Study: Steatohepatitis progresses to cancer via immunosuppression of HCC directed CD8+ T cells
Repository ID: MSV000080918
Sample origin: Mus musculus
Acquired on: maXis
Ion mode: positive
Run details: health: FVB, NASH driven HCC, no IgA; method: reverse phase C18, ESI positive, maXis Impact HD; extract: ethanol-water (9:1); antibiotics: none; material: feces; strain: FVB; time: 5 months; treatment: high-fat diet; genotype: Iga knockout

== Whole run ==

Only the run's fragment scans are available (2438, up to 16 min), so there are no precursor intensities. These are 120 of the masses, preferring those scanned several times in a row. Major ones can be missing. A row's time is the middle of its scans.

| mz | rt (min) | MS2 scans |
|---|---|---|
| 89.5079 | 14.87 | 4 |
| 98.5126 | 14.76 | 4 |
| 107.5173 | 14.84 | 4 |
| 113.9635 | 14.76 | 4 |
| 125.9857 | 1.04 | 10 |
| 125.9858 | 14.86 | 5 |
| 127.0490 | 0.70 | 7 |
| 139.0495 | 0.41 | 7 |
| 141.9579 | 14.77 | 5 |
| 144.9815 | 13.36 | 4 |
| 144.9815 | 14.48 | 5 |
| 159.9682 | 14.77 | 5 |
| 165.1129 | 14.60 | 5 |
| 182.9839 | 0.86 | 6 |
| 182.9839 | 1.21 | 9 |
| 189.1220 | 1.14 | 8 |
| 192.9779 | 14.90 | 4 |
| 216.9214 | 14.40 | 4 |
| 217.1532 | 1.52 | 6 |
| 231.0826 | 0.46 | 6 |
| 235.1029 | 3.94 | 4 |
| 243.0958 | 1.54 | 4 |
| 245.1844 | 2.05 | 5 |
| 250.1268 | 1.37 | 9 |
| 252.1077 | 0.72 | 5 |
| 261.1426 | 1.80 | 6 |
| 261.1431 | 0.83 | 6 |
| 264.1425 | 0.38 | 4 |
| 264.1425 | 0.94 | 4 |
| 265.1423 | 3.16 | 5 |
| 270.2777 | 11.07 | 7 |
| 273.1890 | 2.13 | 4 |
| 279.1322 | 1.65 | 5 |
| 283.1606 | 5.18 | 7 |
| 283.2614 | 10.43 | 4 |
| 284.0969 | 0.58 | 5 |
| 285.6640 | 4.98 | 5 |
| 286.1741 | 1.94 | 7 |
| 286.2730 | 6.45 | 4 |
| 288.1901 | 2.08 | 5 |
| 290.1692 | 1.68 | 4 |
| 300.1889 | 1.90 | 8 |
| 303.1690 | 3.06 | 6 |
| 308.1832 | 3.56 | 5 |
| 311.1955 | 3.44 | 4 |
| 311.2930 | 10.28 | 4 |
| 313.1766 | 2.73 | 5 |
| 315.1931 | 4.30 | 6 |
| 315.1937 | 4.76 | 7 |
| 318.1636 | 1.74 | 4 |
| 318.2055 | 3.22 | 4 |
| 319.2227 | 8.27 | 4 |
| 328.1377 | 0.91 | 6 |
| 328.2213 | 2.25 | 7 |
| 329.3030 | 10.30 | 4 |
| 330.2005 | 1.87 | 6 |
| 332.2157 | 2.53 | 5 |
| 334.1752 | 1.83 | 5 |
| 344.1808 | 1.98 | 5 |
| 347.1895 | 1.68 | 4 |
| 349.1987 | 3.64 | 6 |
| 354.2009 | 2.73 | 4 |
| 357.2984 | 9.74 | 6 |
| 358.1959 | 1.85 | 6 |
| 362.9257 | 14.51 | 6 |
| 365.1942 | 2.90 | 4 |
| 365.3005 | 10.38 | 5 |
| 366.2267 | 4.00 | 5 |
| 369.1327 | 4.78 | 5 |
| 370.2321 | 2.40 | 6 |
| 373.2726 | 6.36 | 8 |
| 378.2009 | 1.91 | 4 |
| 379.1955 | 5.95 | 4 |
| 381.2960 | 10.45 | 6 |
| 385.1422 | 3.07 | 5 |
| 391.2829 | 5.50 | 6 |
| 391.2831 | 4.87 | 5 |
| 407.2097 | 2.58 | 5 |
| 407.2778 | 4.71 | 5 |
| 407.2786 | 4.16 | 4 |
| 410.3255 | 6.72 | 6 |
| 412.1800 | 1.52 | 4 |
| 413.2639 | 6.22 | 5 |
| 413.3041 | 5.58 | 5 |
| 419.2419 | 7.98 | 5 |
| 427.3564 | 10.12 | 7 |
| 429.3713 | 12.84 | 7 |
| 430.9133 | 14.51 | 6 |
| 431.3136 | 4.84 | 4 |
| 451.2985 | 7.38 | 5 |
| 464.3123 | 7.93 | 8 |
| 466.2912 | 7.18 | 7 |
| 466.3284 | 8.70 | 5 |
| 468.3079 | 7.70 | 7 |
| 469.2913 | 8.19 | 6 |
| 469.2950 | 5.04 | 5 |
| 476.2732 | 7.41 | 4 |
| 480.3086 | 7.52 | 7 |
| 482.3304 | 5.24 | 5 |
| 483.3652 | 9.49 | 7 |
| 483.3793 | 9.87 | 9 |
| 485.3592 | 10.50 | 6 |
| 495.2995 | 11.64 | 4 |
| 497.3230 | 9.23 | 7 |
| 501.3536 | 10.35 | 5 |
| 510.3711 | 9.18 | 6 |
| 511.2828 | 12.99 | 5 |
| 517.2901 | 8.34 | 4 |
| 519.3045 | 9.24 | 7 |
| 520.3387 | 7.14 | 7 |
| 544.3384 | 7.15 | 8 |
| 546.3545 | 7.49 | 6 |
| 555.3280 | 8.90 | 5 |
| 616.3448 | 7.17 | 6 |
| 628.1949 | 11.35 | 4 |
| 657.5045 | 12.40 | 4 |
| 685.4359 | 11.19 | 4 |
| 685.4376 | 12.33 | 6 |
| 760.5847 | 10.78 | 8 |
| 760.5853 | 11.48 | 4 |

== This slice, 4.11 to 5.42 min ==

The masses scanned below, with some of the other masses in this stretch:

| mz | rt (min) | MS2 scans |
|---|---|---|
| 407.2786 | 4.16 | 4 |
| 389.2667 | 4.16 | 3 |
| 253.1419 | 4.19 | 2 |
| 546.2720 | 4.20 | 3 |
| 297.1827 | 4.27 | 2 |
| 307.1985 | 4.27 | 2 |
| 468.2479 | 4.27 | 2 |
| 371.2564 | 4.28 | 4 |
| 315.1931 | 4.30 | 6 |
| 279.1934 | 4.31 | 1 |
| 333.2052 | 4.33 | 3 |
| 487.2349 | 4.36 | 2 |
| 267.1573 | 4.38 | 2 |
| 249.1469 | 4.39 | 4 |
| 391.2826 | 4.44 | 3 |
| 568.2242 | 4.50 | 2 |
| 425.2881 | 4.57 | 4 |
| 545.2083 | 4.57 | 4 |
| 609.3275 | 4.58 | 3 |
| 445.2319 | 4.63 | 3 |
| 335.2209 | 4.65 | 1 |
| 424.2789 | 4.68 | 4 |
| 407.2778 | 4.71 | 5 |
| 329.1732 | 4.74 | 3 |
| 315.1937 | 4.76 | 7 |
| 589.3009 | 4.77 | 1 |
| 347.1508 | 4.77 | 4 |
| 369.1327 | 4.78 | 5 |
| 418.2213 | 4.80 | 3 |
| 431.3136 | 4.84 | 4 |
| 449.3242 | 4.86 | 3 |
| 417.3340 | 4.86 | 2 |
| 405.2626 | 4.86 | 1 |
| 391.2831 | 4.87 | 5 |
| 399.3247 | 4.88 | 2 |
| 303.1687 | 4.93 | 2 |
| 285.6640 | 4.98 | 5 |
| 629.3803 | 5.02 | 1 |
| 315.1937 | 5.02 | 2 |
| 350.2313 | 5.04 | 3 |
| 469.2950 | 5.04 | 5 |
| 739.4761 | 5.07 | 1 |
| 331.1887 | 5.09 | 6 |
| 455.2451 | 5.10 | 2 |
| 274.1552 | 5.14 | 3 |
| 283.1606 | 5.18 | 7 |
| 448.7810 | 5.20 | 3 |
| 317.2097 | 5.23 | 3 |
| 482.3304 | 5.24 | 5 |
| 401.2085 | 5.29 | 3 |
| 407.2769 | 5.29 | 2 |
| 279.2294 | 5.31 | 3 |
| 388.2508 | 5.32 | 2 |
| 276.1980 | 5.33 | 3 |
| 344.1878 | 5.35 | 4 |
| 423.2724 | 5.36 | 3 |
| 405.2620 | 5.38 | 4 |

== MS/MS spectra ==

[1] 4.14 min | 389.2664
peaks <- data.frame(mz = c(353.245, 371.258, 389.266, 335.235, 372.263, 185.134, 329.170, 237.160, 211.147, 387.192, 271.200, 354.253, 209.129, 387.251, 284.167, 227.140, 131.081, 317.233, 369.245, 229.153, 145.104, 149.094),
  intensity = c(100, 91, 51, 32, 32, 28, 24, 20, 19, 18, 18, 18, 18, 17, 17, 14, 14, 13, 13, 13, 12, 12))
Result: The ion is C24H37O4+. Confidence 0.99. Likely class: Steroids and steroid derivatives.

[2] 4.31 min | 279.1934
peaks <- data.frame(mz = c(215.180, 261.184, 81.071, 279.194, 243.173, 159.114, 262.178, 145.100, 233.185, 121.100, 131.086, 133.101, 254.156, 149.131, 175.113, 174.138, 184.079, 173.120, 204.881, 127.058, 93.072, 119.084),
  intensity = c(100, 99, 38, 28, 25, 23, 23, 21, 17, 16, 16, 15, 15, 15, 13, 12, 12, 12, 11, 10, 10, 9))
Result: The ion is C17H27O3+. Confidence 0.99.

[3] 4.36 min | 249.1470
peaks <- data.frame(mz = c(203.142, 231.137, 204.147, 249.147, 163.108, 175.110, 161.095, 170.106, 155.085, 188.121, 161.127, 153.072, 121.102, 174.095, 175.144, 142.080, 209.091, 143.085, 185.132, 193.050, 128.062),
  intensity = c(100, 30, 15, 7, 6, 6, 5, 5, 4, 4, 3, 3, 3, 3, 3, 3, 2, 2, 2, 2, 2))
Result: Peaks explained: 231.137 C15H19O2+, 203.142 C14H19O+, 175.110 C12H15O+, 161.095 C11H13O+, 155.085 C12H11+. The ion is C15H21O3+. Confidence 1.00.

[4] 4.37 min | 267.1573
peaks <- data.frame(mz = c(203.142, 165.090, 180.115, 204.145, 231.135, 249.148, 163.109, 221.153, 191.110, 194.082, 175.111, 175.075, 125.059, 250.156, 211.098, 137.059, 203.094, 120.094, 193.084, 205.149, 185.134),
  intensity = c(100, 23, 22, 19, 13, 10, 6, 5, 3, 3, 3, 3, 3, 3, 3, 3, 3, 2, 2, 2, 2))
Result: Peaks explained: 249.148 C15H21O3+, 231.135 C15H19O2+, 221.153 C14H21O2+, 203.142 C14H19O+, 165.090 C10H13O2+. The ion is C15H23O4+. Confidence 1.00.

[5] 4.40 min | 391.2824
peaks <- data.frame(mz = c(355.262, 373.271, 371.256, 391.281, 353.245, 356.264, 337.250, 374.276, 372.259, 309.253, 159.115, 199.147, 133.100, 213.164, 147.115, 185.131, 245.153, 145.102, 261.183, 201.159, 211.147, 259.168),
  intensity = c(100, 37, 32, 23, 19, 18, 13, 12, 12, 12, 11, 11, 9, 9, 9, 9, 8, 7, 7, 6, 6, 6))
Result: The ion is C24H39O4+. Confidence 1.00. Likely class: Steroids and steroid derivatives.

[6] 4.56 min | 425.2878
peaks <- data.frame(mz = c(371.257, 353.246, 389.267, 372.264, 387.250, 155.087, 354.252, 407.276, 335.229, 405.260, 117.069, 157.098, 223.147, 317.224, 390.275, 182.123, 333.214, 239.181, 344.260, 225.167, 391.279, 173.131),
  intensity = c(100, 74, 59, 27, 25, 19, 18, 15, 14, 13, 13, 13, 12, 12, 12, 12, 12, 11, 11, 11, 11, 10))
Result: C24H41O6+; most likely C24H40O6 as [M+H]+. No structure assigned. Confidence 0.92.

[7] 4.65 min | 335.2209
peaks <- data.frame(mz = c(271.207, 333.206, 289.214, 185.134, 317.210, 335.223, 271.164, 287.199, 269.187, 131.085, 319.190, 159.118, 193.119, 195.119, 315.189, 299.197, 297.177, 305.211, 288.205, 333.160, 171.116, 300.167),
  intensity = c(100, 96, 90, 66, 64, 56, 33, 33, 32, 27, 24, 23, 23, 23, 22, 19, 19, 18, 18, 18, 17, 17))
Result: Assigned ions: 289.214 C19H29O2+, 271.207 C19H27O+, 185.134 C14H17+. C20H31O4+; most likely C20H30O4 as [M+H]+. No structure assigned. Confidence 0.89.
Ranked candidates for C20H30O4 [M+H]+:
0.09 CC1(C(=O)O)CCCC2(C)C3CCC4CC3(CCC12)CC4C(=O)O
0.06 Agathic acid, C=C1CCC2C(C)(C(=O)O)CCCC2(C)C1CCC(C)=CC(=O)O
0.85 none of these

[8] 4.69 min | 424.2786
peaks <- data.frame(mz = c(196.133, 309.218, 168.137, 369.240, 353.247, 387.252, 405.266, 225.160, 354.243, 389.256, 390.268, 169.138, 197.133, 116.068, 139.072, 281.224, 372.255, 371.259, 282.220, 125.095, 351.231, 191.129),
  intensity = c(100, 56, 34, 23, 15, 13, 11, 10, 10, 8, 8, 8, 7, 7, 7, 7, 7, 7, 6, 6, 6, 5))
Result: C22H38N3O5+; most likely C22H37N3O5 as [M+H]+. No structure assigned. Confidence 0.93.

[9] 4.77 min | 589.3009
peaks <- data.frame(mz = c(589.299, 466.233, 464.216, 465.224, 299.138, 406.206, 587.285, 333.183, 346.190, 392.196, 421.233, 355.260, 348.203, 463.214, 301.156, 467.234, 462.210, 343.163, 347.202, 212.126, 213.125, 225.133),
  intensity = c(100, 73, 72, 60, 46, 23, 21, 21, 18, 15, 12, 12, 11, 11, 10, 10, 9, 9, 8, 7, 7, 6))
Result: Peaks explained: 465.224 C28H33O6+, 299.138 C17H19N2O3+. C33H41N4O6+; most likely C33H40N4O6 as [M+H]+. No structure assigned. Confidence 0.92.

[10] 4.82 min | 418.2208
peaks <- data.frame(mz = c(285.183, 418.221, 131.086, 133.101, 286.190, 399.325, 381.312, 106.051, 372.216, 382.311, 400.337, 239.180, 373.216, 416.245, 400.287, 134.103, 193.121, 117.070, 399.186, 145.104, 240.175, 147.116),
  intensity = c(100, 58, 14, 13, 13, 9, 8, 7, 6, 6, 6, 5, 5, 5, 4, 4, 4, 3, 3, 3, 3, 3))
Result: Fragments: 285.183 C19H25O2+, 133.101 C10H13+, 131.086 C10H11+. The ion is C23H32NO6+. Confidence 0.98. Likely class: Prenol lipids.

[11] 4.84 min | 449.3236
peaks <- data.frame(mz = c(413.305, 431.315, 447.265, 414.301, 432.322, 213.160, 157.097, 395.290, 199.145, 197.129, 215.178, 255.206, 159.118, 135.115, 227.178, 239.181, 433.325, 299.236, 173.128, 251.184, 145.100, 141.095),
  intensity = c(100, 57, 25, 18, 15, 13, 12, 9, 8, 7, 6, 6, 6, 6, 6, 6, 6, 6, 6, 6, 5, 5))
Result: Assigned ions: 431.315 C27H43O4+, 413.305 C27H41O3+, 395.290 C27H39O2+, 215.178 C16H23+. The ion is C27H45O5+. Confidence 0.99. Likely class: Steroids and steroid derivatives.

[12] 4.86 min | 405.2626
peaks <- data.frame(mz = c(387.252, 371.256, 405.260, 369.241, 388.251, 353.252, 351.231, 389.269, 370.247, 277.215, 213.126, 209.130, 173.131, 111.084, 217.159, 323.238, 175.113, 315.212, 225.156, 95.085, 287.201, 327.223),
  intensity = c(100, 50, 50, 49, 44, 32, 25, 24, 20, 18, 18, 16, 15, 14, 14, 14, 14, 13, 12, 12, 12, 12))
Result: The ion is C24H37O5+. Confidence 0.90.

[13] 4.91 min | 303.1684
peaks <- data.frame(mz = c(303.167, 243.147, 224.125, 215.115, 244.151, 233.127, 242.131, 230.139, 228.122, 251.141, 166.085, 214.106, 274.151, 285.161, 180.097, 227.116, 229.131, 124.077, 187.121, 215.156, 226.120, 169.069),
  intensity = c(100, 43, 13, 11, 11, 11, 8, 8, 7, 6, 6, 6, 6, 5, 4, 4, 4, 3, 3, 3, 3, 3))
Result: Assigned ions: 251.141 C13H19N2O3+, 243.147 C15H19N2O+, 233.127 C13H17N2O2+, 215.115 C13H15N2O+. C17H23N2O3+; most likely C17H22N2O3 as [M+H]+. No structure assigned. Confidence 0.93.
Ranked candidates for C17H22N2O3 [M+H]+:
0.15 CCC1=C(C)C(=O)NC1=Cc1[nH]c(C)c(CCC(=O)O)c1C
0.05 CCC1=C(CC)C(=Cc2[nH]cc(CCC(=O)O)c2C)NC1=O
0.03 CCC1=C(C)C(=O)NC1=Cc1cc(C)c(CCCC(=O)O)[nH]1
0.77 none of these

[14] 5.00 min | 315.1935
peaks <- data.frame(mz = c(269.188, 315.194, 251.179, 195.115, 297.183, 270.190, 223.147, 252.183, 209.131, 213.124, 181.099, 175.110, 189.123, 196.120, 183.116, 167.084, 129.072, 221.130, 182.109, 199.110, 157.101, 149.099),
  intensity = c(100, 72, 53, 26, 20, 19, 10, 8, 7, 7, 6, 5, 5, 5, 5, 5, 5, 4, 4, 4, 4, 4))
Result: The ion is C20H27O3+. Confidence 1.00. Likely class: Prenol lipids.

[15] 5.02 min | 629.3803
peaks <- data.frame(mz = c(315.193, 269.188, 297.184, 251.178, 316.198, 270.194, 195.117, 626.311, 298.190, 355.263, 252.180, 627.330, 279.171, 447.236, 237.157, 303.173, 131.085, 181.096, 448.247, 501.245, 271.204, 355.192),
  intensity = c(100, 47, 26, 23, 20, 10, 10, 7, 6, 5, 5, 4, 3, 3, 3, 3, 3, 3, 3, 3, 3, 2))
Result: The ion is C40H53O6+. Confidence 0.95.

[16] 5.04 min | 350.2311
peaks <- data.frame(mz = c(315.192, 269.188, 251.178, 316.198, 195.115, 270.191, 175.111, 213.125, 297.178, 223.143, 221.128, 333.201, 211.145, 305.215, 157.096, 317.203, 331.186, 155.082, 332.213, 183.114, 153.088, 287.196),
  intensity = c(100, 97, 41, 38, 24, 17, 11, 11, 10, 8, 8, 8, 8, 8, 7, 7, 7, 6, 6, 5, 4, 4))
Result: The ion is C20H32NO4+. A better scan would help confirm this. Confidence 0.96.

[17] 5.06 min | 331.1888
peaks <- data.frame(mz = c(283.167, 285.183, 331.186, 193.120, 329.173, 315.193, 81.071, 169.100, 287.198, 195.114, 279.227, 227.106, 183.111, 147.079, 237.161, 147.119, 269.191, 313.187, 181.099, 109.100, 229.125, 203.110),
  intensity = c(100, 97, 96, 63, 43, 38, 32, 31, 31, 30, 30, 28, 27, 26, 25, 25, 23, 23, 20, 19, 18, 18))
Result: C20H27O4+; most likely C20H26O4 as [M+H]+. No structure assigned. Confidence 0.85.

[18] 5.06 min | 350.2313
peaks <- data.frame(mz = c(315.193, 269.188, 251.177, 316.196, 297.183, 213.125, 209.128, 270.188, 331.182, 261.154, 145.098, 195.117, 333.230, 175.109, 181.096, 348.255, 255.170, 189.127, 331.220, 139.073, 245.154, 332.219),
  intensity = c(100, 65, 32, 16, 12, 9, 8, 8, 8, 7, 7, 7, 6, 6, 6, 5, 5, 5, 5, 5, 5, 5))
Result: Tentatively CC(C)(O)c1ccc2c(c1)C(O)CC1C(C)(C(=O)O)CCCC21C or a related isomer (C20H28O4, [M+NH4]+). Confidence 0.61.
Ranked candidates for C20H28O4 [M+NH4]+:
0.26 CC(C)(O)c1ccc2c(c1)C(O)CC1C(C)(C(=O)O)CCCC21C
0.12 CC(CO)c1ccc2c(c1)C(O)CC1C(C)(C(=O)O)CCCC21C
0.05 1beta,7beta-Dihydroxydehydroabietic acid, CC(C)c1ccc2c(c1)C(O)CC1C(C)(C(=O)O)CCC(O)C21C
0.03 CC(C)(O)c1ccc2c(c1)CCC1C(C)(C(=O)O)CCC(O)C21C
0.03 CC(O)(CO)c1ccc2c(c1)CCC1C(C)(C(=O)O)CCCC21C
0.51 none of these

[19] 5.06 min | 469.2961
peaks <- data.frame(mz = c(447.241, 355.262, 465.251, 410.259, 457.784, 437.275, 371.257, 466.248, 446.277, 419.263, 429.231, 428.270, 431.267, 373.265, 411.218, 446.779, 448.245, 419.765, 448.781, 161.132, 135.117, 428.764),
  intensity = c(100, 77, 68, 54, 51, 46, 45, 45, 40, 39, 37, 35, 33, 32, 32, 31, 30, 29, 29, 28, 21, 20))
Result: By mass alone: 161.132 C12H17+, 135.117 C10H15+.

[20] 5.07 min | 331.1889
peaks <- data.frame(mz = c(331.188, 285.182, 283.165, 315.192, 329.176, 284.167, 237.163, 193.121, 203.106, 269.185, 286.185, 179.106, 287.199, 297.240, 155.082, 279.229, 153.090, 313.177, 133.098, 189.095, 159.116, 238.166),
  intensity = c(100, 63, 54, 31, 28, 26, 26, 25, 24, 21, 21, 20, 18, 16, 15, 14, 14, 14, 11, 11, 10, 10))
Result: The ion is C20H27O4+.

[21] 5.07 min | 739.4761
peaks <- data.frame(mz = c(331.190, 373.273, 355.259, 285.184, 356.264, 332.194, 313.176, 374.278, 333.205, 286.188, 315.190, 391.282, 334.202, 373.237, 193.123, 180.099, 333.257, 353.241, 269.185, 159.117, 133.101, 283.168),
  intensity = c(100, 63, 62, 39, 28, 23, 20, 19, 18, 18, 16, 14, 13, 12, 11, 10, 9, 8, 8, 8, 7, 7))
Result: By mass alone: 159.117 C12H15+, 133.101 C10H13+.

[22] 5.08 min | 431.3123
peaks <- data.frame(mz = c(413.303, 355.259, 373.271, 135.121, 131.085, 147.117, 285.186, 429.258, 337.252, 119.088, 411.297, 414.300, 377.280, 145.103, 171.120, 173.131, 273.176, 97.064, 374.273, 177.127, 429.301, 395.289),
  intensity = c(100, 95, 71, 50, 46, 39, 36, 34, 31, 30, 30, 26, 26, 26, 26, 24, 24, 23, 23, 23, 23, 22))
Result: Peaks explained: 413.303 C27H41O3+, 355.259 C24H35O2+. Tentative composition C27H43O4+. Confidence 0.82.

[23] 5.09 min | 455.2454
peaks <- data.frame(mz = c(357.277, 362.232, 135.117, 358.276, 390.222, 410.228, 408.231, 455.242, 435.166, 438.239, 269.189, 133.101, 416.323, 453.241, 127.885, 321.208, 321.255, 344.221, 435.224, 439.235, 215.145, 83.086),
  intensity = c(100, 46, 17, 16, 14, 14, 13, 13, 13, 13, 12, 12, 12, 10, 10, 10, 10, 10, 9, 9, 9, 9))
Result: Losses from the precursor: CH3NO to 410.228. By mass alone: 135.117 C10H15+, 83.086 C6H11+.

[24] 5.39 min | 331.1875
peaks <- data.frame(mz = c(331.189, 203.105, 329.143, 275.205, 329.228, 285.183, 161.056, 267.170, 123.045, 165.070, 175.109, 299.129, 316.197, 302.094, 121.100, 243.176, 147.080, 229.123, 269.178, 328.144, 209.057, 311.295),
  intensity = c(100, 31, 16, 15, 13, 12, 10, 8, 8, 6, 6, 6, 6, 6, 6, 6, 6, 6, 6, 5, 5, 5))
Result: The ion is C20H27O4+. A better scan would help confirm this.

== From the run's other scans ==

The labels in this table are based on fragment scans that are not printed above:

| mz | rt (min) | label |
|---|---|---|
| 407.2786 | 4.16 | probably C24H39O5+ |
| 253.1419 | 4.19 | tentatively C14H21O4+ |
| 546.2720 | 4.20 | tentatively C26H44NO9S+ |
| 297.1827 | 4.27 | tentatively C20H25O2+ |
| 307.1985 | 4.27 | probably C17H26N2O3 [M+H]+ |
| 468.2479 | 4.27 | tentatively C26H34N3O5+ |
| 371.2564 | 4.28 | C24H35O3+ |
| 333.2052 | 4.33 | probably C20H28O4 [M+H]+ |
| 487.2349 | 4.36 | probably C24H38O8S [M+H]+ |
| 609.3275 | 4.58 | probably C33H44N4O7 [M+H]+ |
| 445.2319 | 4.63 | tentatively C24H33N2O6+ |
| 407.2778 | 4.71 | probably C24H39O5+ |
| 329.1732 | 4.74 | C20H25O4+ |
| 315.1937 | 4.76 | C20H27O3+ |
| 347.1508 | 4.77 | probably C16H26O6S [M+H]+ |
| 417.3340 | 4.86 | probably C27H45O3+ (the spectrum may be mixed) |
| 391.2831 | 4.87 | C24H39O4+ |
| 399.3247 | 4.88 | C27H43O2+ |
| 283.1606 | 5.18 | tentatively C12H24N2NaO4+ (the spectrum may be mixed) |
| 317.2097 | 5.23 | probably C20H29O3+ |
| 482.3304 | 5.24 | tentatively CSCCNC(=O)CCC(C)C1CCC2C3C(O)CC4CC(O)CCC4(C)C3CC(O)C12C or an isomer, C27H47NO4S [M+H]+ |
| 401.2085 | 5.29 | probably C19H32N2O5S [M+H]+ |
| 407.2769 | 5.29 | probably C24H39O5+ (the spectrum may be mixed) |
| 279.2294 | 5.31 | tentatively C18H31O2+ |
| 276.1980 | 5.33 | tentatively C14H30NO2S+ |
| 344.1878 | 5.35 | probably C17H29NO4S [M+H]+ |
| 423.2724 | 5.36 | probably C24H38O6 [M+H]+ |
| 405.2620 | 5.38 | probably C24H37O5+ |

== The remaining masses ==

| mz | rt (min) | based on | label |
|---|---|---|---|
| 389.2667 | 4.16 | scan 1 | C24H37O4+ |
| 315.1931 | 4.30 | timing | probably [M+H-H2O]+ of the molecule that gives 333.2052 (C20H28O4) |
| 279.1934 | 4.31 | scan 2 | C17H27O3+ |
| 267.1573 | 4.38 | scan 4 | C15H23O4+ |
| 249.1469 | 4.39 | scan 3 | C15H21O3+ |
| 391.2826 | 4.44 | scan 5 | C24H39O4+ |
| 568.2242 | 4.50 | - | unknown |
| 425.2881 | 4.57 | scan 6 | probably C24H40O6 [M+H]+ |
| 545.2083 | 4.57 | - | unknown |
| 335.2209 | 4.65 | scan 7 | probably C20H30O4 [M+H]+ |
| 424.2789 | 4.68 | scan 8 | probably C22H37N3O5 [M+H]+ |
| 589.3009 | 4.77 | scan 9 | probably C33H40N4O6 [M+H]+ |
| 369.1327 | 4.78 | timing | probably [M+Na]+ of the molecule that gives 347.1508 (C16H26O6S) |
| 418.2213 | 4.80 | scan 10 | C23H32NO6+ |
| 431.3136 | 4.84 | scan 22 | tentatively C27H43O4+ |
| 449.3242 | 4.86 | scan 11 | C27H45O5+ |
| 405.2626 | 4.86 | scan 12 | C24H37O5+ |
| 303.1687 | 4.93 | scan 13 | probably C17H22N2O3 [M+H]+ |
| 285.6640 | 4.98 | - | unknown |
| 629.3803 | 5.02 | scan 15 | C40H53O6+ |
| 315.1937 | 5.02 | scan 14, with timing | probably [M+H-H2O]+ of the molecule that gives 350.2313 (C20H28O4) |
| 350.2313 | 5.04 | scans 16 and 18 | tentatively CC(C)(O)c1ccc2c(c1)C(O)CC1C(C)(C(=O)O)CCCC21C or an isomer, C20H28O4 [M+NH4]+ |
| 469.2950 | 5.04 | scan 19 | unknown |
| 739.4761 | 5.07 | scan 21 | unknown |
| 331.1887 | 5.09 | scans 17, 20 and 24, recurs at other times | probably C20H26O4 [M+H]+ (perhaps background, or a peak's tail) |
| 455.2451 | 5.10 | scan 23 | unknown |
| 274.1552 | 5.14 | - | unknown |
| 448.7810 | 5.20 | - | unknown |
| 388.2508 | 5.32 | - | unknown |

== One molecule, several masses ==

- At 4.33 min, 2 masses probably come from one molecule, C20H28O4: 333.2052 [M+H]+ and 315.1931 [M+H-H2O]+.
- At 4.77 min, 2 masses probably come from one molecule, C16H26O6S: 347.1508 [M+H]+ and 369.1327 [M+Na]+.
- At 5.04 min, 2 masses probably come from one molecule, tentatively CC(C)(O)c1ccc2c(c1)C(O)CC1C(C)(C(=O)O)CCCC21C or an isomer (C20H28O4): 350.2313 [M+NH4]+ and 315.1937 [M+H-H2O]+.